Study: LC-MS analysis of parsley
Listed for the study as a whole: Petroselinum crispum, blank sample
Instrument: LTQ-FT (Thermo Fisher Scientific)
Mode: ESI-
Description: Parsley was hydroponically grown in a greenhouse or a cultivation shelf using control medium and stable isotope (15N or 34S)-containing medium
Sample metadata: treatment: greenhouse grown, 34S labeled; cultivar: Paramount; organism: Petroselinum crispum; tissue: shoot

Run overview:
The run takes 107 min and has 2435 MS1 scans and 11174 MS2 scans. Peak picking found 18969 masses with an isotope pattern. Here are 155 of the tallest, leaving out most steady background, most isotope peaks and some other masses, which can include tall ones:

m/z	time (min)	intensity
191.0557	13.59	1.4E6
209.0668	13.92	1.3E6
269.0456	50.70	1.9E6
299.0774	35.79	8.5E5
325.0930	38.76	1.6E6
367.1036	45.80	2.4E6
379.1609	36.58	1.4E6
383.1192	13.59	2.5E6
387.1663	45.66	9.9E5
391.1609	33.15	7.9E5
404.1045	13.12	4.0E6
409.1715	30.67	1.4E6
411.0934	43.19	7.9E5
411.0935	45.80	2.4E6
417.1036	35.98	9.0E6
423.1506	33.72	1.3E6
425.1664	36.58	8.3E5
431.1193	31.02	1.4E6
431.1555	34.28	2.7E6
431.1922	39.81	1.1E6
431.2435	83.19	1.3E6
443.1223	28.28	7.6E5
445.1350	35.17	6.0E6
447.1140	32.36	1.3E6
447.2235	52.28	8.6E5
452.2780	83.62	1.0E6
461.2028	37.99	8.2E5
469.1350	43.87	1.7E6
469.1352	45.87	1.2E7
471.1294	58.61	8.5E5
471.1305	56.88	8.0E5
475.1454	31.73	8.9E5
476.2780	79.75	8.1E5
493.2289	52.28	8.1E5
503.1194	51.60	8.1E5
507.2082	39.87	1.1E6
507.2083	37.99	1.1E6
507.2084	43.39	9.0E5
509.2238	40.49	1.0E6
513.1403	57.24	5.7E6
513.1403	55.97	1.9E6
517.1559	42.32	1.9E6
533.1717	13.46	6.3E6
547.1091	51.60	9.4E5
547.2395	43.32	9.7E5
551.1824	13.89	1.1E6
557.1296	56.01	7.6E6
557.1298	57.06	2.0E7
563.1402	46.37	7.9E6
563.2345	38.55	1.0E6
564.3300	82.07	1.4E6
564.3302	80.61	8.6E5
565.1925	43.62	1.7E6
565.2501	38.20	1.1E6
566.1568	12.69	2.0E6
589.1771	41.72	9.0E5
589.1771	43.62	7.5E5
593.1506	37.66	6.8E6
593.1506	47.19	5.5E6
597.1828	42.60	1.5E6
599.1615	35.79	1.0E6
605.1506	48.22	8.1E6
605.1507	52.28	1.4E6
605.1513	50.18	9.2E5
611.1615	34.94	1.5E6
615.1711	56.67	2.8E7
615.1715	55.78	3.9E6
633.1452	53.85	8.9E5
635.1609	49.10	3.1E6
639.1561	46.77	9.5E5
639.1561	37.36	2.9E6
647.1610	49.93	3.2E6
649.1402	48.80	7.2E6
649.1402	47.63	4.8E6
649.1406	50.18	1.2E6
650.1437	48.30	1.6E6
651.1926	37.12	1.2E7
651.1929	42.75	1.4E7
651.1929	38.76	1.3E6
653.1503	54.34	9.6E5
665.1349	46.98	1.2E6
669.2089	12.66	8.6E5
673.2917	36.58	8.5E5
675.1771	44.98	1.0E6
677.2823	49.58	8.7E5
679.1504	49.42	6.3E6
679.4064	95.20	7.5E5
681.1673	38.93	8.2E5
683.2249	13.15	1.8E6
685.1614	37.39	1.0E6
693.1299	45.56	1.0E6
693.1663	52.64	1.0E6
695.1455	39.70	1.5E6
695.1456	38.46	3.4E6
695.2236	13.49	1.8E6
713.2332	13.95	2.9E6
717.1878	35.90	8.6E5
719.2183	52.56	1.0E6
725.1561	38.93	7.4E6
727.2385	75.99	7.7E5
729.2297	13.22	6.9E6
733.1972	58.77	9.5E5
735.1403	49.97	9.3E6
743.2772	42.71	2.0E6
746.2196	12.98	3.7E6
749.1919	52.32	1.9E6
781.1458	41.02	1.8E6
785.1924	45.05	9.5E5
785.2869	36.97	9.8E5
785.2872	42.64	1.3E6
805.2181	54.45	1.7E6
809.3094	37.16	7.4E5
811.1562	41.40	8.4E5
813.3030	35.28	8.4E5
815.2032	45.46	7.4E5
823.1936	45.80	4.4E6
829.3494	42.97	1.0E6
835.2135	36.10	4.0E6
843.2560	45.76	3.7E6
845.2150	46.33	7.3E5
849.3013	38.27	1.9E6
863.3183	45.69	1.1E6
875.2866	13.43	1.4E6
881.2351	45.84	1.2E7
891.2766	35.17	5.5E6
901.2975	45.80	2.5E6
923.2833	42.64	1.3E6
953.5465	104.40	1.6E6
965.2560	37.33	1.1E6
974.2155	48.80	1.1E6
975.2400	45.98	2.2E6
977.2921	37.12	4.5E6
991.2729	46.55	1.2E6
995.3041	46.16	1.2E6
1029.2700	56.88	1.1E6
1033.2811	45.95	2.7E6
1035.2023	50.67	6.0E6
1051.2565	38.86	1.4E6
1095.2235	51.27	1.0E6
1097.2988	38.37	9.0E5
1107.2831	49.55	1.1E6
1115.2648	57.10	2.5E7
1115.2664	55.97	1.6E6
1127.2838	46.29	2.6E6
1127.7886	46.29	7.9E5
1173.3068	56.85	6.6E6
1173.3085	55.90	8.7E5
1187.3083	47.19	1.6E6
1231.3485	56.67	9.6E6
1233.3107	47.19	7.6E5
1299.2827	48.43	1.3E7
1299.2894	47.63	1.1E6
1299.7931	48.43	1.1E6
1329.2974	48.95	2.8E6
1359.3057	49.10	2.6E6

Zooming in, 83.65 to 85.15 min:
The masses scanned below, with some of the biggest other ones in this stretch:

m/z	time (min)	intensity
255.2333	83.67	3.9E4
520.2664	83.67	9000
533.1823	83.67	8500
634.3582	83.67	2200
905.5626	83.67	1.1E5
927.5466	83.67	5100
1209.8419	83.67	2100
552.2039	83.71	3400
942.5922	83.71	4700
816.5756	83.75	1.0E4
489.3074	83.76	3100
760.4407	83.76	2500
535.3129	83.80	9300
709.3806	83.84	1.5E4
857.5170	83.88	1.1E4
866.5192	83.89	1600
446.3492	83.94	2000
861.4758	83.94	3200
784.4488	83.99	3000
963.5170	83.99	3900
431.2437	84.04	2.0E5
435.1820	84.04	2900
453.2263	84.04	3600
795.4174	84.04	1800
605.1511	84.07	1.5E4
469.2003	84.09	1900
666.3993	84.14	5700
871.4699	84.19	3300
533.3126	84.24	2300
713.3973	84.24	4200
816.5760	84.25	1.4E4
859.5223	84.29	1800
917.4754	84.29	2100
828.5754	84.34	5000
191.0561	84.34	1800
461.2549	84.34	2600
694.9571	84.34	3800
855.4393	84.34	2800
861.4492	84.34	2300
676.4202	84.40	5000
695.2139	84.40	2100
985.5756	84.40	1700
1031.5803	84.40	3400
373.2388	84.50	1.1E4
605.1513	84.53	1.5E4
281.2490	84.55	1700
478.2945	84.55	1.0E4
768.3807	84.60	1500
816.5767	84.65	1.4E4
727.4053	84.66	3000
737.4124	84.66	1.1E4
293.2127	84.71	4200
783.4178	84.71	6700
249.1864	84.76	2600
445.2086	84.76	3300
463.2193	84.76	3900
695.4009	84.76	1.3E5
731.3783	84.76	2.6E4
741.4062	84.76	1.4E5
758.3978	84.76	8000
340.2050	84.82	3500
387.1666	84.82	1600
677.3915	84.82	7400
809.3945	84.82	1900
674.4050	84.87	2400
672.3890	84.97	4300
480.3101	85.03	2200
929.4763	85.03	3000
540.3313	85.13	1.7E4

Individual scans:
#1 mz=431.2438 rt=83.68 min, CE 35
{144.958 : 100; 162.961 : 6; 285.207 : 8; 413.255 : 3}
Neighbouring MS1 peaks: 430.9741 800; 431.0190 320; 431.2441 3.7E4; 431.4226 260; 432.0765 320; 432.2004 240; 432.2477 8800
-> The ion is C25H35O6-. A better scan would help confirm this. Some main peaks are unassigned, so the spectrum may be mixed.

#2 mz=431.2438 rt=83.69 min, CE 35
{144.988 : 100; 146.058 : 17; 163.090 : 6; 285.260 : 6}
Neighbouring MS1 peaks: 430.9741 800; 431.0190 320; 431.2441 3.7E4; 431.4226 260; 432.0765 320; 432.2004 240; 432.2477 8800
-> The ion is C25H35O6-. A better scan would help confirm this. Some main peaks are unassigned, so the spectrum may be mixed.

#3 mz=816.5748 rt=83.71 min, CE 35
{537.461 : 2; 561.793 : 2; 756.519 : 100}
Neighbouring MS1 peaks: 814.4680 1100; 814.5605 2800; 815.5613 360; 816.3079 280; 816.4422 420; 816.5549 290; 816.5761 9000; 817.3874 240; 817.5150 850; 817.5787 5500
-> Tentative composition C44H83NO10P-.
Peak assignments:
  m/z 756.519 C41H75NO9P- (loss of C3H8O)

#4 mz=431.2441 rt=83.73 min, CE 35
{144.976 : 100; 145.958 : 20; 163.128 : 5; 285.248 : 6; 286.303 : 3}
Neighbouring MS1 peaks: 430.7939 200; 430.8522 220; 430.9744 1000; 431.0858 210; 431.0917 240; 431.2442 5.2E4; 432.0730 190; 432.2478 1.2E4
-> The ion is C25H35O6-. A better scan would help confirm this. Some main peaks are unassigned, so the spectrum may be mixed.

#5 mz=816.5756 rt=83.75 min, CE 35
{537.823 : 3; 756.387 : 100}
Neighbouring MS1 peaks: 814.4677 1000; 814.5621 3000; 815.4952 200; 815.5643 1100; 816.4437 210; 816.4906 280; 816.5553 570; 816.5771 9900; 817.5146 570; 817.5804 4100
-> The ion is C44H83NO10P-. Some main peaks are unassigned, so the spectrum may be mixed.

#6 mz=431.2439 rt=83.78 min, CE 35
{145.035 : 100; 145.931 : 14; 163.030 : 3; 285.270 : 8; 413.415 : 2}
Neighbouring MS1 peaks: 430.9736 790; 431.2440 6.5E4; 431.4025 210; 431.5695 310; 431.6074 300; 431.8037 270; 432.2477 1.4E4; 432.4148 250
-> The ion is C25H35O6-. A better scan would help confirm this. Some main peaks are unassigned, so the spectrum may be mixed.

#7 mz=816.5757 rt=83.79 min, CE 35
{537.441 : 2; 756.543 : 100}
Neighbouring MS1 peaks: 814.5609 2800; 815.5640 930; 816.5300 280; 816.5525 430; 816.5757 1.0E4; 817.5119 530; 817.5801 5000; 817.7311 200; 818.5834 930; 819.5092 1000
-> The ion is C44H83NO10P-. A better scan would help confirm this. Some main peaks are unassigned, so the spectrum may be mixed.

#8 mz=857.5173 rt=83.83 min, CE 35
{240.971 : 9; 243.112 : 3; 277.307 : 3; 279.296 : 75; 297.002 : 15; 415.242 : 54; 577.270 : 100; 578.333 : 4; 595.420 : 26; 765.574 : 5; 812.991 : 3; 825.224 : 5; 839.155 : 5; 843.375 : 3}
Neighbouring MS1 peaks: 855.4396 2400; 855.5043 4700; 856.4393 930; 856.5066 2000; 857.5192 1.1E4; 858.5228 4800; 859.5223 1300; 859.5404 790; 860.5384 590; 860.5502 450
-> Tentative composition C45H78O13P-. Some main peaks are unassigned, so the spectrum may be mixed.

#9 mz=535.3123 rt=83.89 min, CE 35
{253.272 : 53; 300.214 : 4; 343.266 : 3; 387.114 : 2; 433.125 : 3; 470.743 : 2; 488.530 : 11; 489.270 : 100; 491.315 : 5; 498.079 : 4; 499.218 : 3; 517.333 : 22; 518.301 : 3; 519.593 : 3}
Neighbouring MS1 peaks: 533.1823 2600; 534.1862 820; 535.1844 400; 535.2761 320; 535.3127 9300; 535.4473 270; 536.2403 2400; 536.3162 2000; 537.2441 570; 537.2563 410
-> Tentative composition C26H47O11-. Confidence 0.57.
Peak assignments:
  m/z 489.270 C24H41O10- (loss of C2H6O)

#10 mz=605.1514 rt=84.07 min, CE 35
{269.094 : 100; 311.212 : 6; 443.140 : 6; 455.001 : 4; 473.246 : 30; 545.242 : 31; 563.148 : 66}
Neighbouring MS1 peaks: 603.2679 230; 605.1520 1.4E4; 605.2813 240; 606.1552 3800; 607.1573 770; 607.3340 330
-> The ion is C28H29O15-. A better scan would help confirm this. Some main peaks are unassigned, so the spectrum may be mixed.

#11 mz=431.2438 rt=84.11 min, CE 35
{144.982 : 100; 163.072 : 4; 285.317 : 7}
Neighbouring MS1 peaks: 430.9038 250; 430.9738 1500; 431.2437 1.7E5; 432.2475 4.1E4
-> The ion is C25H35O6-. A better scan would help confirm this. Some main peaks are unassigned, so the spectrum may be mixed.

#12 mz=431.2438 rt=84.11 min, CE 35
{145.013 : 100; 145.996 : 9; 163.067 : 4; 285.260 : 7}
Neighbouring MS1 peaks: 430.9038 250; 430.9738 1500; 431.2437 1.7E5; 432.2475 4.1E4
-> Tentative composition C25H35O6-.

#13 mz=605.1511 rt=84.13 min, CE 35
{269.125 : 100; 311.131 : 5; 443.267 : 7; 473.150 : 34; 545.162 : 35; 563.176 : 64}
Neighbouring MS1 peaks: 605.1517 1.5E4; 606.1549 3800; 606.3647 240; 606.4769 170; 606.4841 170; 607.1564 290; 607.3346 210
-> The ion is C28H29O15-. A better scan would help confirm this.

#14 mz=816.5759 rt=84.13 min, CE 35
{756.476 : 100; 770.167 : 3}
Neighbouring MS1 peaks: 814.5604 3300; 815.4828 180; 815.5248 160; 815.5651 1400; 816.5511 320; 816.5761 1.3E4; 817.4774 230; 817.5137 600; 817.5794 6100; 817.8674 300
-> The ion is C44H83NO10P-. Some main peaks are unassigned, so the spectrum may be mixed.

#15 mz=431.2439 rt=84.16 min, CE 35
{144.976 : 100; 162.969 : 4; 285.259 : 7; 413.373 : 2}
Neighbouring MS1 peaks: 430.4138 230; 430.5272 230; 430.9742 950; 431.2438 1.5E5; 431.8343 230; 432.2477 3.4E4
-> The ion is C25H35O6-. A better scan would help confirm this. Some main peaks are unassigned, so the spectrum may be mixed.

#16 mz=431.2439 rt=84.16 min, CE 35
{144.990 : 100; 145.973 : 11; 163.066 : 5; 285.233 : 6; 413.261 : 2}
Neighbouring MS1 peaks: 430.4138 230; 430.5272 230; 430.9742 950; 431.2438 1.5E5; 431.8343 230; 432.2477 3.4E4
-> The ion is C25H35O6-. A better scan would help confirm this. Some main peaks are unassigned, so the spectrum may be mixed.

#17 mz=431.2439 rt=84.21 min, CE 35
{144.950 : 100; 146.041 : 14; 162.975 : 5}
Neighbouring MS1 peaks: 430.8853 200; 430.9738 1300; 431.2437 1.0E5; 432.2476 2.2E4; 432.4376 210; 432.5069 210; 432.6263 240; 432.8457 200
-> The ion is C25H35O6-. A better scan would help confirm this. Some main peaks are unassigned, so the spectrum may be mixed.

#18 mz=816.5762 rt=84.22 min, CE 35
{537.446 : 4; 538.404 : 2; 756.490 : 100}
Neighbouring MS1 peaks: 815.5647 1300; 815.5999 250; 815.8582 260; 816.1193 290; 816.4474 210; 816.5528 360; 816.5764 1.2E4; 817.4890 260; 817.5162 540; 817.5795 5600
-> Tentative composition C44H83NO10P-.

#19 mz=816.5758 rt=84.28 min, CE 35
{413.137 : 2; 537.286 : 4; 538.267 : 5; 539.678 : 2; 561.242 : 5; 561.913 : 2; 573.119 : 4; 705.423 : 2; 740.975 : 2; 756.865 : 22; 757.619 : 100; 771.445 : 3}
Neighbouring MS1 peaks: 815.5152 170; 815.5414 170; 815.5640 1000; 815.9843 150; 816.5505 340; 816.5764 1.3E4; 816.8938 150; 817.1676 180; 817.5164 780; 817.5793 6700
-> Tentative composition C44H83NO10P-. Some main peaks are unassigned, so the spectrum may be mixed.

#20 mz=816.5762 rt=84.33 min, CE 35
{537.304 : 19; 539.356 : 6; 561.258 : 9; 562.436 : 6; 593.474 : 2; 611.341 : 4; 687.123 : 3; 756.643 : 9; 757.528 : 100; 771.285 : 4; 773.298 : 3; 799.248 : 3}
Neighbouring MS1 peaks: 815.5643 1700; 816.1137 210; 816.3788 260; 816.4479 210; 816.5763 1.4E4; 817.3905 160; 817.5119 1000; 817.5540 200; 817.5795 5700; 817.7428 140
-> Tentative composition C44H83NO10P-. Confidence 0.90. Likely class: Glycerophospholipids.
Peak assignments:
  m/z 757.528 C41H76NO9P-•

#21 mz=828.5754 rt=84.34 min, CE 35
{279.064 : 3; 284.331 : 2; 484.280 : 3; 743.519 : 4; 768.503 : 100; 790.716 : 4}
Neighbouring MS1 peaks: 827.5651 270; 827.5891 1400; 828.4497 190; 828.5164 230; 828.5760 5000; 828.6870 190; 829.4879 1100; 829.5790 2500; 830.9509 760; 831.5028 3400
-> Tentative composition C45H83NO10P-. Some main peaks are unassigned, so the spectrum may be mixed.

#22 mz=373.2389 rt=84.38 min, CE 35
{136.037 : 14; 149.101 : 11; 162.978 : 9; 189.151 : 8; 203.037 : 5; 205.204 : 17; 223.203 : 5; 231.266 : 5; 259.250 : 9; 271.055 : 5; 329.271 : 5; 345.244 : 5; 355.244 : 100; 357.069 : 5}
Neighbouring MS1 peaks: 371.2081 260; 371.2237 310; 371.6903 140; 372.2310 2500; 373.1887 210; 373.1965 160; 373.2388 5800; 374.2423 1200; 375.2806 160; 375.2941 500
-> The ion is C23H33O4-. A better scan would help confirm this. Some main peaks are unassigned, so the spectrum may be mixed.

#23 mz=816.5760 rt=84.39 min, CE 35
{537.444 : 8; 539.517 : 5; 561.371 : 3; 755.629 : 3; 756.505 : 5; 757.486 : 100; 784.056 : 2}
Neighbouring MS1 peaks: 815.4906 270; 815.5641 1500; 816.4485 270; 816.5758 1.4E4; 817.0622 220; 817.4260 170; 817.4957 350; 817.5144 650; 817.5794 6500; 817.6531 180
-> Tentative composition C44H83NO10P-. A better scan would help confirm this.

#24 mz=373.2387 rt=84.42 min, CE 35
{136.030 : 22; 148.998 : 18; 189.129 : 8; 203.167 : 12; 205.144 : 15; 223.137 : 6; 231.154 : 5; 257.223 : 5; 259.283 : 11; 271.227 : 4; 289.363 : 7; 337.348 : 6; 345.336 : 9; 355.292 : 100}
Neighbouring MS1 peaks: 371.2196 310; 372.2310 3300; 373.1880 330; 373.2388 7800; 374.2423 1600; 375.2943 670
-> The ion is C23H33O4-. A better scan would help confirm this. Some main peaks are unassigned, so the spectrum may be mixed.

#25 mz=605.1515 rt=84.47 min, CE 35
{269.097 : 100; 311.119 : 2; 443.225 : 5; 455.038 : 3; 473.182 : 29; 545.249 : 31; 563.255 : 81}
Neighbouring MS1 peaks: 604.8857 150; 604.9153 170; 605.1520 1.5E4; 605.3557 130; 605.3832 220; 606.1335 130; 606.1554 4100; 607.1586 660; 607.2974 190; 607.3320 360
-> Likely formula C28H30O15 ([M-H]-, ion C28H29O15-). A better scan would help confirm this. Confidence 0.93.
Candidates for C28H30O15 [M-H]-, with the chance of each:
  6''-Acetylapiin, CC(=O)OCC1OC(Oc2cc(O)c3c(=O)cc(-c4ccc(O)cc4)oc3c2)C(OC2OCC(O)(CO)C2O)C(O)C1O (0.14)
  something else (0.86)
Peak assignments:
  m/z 269.097 C20H13O-
  m/z 473.182 C25H29O9-

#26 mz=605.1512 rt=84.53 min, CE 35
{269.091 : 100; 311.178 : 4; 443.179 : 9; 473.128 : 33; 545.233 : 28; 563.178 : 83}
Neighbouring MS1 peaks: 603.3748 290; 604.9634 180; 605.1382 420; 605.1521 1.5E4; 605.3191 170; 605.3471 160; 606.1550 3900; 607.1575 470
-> The ion is C28H29O15-. A better scan would help confirm this. Some main peaks are unassigned, so the spectrum may be mixed.

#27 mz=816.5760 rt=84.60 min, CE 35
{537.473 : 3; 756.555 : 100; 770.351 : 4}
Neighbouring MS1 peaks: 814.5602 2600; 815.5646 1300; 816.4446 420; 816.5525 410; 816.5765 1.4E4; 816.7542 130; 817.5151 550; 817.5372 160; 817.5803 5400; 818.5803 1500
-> Tentative composition C44H83NO10P-.
Peak assignments:
  m/z 756.555 C42H79NO8P- (loss of C2H4O2)

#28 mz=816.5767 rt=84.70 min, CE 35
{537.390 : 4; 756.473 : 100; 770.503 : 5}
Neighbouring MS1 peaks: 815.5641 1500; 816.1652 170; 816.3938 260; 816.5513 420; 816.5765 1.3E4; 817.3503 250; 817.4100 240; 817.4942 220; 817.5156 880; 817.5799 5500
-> Tentative composition C44H83NO10P-. Some main peaks are unassigned, so the spectrum may be mixed.

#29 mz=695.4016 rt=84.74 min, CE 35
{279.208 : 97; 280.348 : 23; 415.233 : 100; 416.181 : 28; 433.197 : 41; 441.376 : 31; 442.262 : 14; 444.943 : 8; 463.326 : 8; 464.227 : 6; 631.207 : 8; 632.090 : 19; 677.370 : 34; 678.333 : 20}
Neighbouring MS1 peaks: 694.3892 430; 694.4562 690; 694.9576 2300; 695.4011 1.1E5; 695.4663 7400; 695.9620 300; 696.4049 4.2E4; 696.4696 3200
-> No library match. Candidate ion formulas, none certain: C38H55N4O8- 0.09.

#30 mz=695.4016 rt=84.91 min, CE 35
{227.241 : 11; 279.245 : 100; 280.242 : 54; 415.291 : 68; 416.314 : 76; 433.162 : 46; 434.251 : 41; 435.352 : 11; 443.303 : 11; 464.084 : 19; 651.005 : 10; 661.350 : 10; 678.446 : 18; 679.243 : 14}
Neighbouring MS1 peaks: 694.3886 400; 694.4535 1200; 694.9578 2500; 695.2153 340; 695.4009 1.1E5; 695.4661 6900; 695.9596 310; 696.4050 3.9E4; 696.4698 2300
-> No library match. Candidate ion formulas, none certain: C38H55N4O8- 0.08.

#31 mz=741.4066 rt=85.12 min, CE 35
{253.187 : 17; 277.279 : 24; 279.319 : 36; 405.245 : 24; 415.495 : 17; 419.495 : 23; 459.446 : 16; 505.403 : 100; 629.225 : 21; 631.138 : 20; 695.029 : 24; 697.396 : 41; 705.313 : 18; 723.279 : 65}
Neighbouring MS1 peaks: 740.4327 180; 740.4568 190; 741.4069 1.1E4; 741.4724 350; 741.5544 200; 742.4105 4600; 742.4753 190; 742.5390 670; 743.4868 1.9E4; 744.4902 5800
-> Tentative composition C38H61O14-. Some main peaks are unassigned, so the spectrum may be mixed.

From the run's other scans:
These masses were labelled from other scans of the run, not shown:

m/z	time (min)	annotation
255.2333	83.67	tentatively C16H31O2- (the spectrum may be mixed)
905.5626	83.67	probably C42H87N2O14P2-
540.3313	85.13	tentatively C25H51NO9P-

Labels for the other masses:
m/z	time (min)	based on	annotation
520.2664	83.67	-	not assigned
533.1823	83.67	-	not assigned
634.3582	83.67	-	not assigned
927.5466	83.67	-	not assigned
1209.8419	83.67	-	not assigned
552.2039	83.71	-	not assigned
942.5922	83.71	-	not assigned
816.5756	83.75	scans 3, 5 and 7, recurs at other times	tentatively C44H83NO10P- (perhaps background, or a peak's tail)
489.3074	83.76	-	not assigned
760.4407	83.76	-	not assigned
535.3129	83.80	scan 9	tentatively C26H47O11-
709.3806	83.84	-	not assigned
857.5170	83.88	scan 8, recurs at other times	tentatively C45H78O13P- (the spectrum may be mixed) (perhaps background, or a peak's tail)
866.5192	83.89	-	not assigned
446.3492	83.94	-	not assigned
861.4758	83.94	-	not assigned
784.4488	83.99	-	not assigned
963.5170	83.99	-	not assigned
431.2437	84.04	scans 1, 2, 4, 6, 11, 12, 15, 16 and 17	probably C25H35O6- (the spectrum may be mixed)
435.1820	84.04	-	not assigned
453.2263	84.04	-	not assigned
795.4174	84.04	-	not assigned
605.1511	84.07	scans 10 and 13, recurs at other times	probably C28H29O15- (the spectrum may be mixed) (perhaps background, or a peak's tail)
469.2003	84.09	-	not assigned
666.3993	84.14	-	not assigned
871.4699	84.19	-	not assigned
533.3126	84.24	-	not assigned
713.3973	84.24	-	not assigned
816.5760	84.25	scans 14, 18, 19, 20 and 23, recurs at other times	probably C44H83NO10P- (the spectrum may be mixed) (perhaps background, or a peak's tail)
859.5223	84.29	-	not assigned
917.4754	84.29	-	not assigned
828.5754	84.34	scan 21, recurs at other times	tentatively C45H83NO10P- (the spectrum may be mixed) (perhaps background, or a peak's tail)
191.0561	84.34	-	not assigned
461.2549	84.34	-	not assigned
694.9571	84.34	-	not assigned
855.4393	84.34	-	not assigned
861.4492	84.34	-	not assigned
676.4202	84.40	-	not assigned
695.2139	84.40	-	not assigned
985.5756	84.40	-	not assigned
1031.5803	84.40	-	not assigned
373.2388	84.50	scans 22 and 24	probably C23H33O4- (the spectrum may be mixed)
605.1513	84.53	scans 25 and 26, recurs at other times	probably C28H30O15 [M-H]- (perhaps background, or a peak's tail)
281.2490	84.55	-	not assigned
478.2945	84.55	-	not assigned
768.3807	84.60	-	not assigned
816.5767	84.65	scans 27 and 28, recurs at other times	tentatively C44H83NO10P- (perhaps background, or a peak's tail)
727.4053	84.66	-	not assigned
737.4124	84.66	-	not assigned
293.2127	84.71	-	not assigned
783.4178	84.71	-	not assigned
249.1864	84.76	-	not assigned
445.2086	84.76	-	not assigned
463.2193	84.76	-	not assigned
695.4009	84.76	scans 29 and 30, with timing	probably [M-H]- of the molecule that gives 741.4062 (tentatively C37H60O12)
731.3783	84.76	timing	probably [M+Cl]- of the molecule that gives 741.4062 (tentatively C37H60O12)
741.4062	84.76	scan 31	tentatively C38H61O14- (the spectrum may be mixed), which with 695.4009, 731.3783, 758.3978 and 809.3945 fits [M+HCOO]- of C37H60O12
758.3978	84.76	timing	probably [M+NO3]- of the molecule that gives 741.4062 (tentatively C37H60O12)
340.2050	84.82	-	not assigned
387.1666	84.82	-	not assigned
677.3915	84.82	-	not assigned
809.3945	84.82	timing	probably [M+HCOO+HCOONa]- of the molecule that gives 741.4062 (tentatively C37H60O12)
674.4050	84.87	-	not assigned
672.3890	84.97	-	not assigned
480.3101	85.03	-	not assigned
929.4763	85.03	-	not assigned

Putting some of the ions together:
- At 84.76 min, 5 masses probably come from one molecule, C37H60O12: 741.4062 [M+HCOO]-, 695.4009 [M-H]-, 731.3783 [M+Cl]-, 758.3978 [M+NO3]- and 809.3945 [M+HCOO+HCOONa]-.